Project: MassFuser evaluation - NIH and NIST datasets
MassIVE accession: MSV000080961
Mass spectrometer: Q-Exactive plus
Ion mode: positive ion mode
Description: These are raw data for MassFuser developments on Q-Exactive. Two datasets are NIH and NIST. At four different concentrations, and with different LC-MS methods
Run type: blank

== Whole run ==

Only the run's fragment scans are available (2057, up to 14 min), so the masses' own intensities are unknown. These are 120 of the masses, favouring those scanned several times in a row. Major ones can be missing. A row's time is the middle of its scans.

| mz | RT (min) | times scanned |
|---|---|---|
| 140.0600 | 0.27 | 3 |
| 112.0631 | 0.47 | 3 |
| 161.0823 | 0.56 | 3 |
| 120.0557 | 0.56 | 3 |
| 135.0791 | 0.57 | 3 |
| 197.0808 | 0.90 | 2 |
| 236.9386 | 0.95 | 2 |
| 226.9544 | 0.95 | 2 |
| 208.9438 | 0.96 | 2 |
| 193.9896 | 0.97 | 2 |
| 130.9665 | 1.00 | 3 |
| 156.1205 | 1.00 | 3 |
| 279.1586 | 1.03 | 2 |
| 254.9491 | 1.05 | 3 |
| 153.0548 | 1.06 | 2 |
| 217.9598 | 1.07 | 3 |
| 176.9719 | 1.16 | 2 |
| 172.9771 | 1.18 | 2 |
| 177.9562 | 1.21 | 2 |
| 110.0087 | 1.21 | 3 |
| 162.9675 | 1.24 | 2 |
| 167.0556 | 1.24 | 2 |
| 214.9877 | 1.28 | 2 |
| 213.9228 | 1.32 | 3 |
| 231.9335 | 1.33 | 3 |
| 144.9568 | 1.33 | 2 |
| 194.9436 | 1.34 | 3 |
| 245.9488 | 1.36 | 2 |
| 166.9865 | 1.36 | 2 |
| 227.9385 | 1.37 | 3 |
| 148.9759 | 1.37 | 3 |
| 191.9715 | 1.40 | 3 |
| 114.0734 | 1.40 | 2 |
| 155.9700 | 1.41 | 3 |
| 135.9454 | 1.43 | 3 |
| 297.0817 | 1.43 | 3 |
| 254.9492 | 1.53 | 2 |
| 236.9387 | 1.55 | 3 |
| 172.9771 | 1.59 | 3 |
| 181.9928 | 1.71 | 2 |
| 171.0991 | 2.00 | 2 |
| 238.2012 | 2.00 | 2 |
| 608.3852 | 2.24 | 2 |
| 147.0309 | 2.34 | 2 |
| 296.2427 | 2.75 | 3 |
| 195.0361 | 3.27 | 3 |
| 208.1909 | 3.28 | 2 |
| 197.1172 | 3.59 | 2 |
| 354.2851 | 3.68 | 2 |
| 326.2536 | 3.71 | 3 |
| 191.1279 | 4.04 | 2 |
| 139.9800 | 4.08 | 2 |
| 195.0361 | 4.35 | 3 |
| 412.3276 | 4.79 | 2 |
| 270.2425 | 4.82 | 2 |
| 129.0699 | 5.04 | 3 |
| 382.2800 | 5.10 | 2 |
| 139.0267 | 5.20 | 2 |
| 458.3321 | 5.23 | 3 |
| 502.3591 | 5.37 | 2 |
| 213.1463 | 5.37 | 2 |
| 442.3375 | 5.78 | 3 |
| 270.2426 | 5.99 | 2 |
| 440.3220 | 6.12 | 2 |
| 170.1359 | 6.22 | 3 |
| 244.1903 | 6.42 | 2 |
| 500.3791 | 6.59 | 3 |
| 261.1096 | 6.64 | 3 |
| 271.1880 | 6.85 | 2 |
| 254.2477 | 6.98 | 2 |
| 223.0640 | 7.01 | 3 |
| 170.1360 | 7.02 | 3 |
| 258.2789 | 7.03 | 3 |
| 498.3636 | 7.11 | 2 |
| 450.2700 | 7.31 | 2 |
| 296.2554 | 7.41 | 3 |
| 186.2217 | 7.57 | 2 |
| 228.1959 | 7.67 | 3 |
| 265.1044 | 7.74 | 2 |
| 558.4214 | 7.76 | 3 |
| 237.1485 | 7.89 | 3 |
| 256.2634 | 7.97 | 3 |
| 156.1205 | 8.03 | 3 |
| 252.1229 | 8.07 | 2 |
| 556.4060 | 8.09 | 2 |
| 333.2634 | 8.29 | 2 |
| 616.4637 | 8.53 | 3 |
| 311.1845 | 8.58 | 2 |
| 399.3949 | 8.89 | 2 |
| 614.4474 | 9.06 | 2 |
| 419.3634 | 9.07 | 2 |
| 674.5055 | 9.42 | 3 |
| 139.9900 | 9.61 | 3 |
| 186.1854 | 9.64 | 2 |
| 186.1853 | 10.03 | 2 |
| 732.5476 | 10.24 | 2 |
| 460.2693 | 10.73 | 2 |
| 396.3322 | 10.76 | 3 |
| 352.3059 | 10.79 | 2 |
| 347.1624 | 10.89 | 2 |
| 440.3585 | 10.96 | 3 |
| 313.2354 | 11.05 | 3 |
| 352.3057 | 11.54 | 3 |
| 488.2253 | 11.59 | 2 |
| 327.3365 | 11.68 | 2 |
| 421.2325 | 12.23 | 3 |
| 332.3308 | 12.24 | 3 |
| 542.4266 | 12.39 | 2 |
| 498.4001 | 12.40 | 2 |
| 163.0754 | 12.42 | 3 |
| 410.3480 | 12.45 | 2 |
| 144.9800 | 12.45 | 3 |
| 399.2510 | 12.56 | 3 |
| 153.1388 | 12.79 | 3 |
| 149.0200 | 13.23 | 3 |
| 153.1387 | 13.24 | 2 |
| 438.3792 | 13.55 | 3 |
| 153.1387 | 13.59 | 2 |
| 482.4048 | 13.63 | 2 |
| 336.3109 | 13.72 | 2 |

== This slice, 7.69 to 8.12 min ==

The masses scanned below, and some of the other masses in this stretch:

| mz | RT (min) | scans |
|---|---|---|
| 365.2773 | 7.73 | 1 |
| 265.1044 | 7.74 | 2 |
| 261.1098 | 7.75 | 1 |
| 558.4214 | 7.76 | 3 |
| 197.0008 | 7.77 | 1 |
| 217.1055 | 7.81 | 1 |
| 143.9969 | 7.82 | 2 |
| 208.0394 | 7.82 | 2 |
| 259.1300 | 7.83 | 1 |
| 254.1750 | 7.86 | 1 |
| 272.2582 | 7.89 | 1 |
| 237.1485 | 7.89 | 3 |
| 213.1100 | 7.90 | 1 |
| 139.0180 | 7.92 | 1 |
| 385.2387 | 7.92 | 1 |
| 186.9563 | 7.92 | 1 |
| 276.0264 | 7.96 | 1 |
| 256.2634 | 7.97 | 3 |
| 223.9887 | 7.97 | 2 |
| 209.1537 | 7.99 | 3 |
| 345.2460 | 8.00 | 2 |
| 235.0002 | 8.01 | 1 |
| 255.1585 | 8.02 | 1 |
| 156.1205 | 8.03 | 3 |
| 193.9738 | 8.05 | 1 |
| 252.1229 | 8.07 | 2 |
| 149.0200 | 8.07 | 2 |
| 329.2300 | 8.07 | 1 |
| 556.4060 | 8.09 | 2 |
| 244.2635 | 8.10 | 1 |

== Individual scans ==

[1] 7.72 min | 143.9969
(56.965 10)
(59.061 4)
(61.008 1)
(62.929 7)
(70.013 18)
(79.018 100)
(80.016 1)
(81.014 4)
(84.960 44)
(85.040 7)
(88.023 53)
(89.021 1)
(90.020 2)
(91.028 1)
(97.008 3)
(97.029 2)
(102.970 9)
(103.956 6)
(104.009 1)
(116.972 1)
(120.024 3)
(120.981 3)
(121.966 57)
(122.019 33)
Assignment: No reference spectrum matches. Formula: undetermined.

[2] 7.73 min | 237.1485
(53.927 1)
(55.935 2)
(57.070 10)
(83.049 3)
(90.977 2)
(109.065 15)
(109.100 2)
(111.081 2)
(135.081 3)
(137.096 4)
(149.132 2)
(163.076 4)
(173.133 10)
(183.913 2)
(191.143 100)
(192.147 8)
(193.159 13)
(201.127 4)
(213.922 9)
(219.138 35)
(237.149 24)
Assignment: Ion C14H21O3+, likely [M+H]+ of C14H20O3; structure open.
Peaks:
  m/z 57.070 C4H9+ (loss of C10H12O3)
  m/z 109.065 C7H9O+ (loss of C7H12O2)
  m/z 173.133 C13H17+ (loss of CH2O2 + H2O)
  m/z 191.143 C13H19O+ (loss of CH2O2)
  m/z 193.159 C13H21O+ (loss of CO2)
  m/z 219.138 C14H19O2+ (loss of H2O)
  m/z 237.149 precursor

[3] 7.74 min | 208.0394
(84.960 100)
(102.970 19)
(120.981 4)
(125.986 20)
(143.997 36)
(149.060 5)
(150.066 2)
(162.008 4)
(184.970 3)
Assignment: Probably not a sample metabolite as such: calcium adduct ion, CaC7H10N3O2+.

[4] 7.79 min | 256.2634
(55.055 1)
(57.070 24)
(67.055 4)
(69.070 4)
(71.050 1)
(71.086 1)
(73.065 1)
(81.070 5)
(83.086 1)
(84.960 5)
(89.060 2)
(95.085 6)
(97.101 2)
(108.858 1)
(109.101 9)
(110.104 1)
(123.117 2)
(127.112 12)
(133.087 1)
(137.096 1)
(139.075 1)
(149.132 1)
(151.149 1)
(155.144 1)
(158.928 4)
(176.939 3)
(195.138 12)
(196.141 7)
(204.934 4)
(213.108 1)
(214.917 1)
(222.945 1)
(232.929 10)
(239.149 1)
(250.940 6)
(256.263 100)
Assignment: Ion formula probably C16H34NO+.
Peaks:
  m/z 55.055 C4H7+
  m/z 57.070 C4H9+ (loss of C12H25NO)
  m/z 67.055 C5H7+
  m/z 69.070 C5H9+ (loss of C11H25NO)
  m/z 71.086 C5H11+ (loss of C11H23NO)
  m/z 81.070 C6H9+
  m/z 95.085 C7H11+
  m/z 97.101 C7H13+ (loss of C9H21NO)
  m/z 109.101 C8H13+
  m/z 123.117 C9H15+
  m/z 127.112 C8H15O+ (loss of C8H19N)
  m/z 256.263 precursor

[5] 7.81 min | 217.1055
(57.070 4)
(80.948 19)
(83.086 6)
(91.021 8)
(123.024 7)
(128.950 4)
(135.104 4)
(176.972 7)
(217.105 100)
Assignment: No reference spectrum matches. Formula: undetermined.

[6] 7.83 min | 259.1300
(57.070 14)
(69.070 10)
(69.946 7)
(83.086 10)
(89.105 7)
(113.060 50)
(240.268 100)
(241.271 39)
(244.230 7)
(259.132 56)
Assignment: Comes out with scan 2, and the two masses fit one molecule, C14H20O3, as [M+H]+ there and [M+Na]+ here. That would make the ion C14H20NaO3+.

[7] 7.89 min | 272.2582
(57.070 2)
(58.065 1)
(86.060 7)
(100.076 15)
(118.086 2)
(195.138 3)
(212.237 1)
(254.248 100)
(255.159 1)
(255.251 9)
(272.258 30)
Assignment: Ion C16H34NO2+, likely [M+H]+ of C16H33NO2; structure open.
Candidates for C16H33NO2 [M+H]+, with the chance of each:
  11% CCCCCCCCCCCCN1CCOC(O)C1 (in silico)
  89% not listed
Peaks:
  m/z 86.060 C4H8NO+ (loss of C12H26O)
  m/z 100.076 C5H10NO+ (loss of C11H24O)
  m/z 254.248 C16H32NO+ (loss of H2O)
  m/z 272.258 precursor

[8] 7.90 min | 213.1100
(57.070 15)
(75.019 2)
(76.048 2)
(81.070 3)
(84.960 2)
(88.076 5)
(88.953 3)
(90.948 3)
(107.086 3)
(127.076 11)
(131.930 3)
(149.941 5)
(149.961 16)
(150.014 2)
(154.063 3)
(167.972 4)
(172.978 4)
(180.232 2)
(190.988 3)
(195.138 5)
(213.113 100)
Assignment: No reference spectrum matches. Formula: undetermined.

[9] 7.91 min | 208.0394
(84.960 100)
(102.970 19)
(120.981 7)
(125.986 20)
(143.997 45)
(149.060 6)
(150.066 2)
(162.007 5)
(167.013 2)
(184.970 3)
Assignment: Probably not a sample metabolite as such: calcium adduct ion, CaC7H10N3O2+.

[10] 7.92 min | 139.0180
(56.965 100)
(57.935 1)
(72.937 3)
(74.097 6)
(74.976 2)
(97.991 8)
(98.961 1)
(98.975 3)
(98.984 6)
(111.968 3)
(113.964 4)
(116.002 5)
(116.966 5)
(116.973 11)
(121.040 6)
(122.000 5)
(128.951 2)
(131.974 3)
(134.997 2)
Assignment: Likely inorganic or metal-containing ion.

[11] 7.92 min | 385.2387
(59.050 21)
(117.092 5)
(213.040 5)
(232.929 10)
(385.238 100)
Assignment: Ion formula probably C24H33O4+.
Peaks:
  m/z 59.050 C3H7O+
  m/z 385.238 precursor

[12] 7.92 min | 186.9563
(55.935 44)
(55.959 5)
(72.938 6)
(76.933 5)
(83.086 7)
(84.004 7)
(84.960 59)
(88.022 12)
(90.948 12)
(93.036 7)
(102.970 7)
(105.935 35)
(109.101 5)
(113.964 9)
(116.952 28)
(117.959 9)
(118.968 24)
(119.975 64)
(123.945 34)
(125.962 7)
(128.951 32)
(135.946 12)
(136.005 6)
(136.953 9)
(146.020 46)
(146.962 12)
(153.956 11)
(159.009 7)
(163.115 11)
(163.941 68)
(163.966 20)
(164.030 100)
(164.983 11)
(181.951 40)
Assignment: Likely inorganic or metal-containing ion.

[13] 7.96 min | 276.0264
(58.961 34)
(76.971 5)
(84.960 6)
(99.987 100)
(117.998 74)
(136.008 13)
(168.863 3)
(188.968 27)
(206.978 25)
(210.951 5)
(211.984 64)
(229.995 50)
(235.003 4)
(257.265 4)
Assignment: Likely inorganic or metal-containing ion.

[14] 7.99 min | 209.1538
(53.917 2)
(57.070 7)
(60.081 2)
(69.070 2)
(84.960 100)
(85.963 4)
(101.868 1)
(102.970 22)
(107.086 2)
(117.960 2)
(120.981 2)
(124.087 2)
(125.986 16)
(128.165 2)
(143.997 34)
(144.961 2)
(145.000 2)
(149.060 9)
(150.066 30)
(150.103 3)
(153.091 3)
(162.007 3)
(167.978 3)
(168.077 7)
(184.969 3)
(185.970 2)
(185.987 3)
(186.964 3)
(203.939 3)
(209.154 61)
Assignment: Ion formula probably C13H21O2+. This spectrum alone may not be enough to confirm it. Much of the strong signal is not assigned to this ion.

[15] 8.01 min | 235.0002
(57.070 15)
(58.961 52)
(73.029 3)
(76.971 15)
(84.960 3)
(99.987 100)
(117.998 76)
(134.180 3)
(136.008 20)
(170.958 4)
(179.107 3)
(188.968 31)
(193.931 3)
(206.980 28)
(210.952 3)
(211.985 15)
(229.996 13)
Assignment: Likely inorganic or metal-containing ion.

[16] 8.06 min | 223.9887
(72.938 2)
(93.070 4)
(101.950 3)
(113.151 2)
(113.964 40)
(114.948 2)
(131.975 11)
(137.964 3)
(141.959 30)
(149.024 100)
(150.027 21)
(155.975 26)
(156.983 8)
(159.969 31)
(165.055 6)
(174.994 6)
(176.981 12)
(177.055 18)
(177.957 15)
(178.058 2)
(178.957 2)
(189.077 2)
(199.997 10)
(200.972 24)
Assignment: Likely inorganic or metal-containing ion.

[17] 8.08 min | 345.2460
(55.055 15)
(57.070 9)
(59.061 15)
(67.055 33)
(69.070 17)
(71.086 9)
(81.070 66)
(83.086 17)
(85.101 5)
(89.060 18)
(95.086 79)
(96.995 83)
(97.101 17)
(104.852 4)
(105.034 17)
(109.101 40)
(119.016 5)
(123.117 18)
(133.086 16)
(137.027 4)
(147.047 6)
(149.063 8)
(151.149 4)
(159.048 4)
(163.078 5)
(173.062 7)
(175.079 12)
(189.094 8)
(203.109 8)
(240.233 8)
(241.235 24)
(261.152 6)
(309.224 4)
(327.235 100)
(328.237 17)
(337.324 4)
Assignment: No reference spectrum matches. Formula: undetermined. Mass differences fit H2O to 327.235.

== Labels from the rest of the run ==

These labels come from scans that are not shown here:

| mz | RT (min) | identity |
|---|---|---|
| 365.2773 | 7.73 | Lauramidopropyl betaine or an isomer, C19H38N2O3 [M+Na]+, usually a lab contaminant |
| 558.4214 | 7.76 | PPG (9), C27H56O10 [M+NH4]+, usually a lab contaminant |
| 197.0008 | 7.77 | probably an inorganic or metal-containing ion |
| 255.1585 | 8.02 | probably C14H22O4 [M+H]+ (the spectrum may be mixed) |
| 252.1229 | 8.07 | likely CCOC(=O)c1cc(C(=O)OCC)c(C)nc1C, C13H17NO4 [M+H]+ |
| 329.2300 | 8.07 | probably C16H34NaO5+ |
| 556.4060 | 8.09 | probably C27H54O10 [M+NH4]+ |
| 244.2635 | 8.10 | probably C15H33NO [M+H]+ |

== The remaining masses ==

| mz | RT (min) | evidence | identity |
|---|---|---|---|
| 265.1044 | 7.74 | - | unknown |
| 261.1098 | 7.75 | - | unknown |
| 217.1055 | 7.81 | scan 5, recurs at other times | unknown (perhaps background, or a peak's tail) |
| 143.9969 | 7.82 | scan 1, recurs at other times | unknown (perhaps background, or a peak's tail) |
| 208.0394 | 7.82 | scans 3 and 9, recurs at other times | probably a calcium adduct ion (perhaps background, or a peak's tail) |
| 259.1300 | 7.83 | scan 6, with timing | probably [M+Na]+ of the molecule that gives 237.1485 (C14H20O3) |
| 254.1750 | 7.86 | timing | probably [M+NH4]+ of the molecule that gives 237.1485 (C14H20O3) |
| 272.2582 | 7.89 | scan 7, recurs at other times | probably C16H33NO2 [M+H]+ (perhaps background, or a peak's tail) |
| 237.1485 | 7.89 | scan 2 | probably C14H20O3 [M+H]+ |
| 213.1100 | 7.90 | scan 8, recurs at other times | unknown (perhaps background, or a peak's tail) |
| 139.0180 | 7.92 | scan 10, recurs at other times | probably an inorganic or metal-containing ion (perhaps background, or a peak's tail) |
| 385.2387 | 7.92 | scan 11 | tentatively C24H33O4+ |
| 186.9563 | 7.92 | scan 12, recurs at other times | probably an inorganic or metal-containing ion (perhaps background, or a peak's tail) |
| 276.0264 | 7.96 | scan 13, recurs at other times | probably an inorganic or metal-containing ion (perhaps background, or a peak's tail) |
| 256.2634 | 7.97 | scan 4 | tentatively C16H34NO+ |
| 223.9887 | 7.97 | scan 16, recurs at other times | probably an inorganic or metal-containing ion (perhaps background, or a peak's tail) |
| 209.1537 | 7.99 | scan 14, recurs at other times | tentatively C13H21O2+ (the spectrum may be mixed) (perhaps background, or a peak's tail) |
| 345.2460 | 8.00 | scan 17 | unknown |
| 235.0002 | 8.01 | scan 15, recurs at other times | probably an inorganic or metal-containing ion (perhaps background, or a peak's tail) |
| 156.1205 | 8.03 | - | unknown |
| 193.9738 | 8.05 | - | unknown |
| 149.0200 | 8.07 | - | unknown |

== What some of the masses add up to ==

- At 7.89 min, 3 masses probably come from one molecule, C14H20O3: 237.1485 [M+H]+, 259.1300 [M+Na]+ and 254.1750 [M+NH4]+.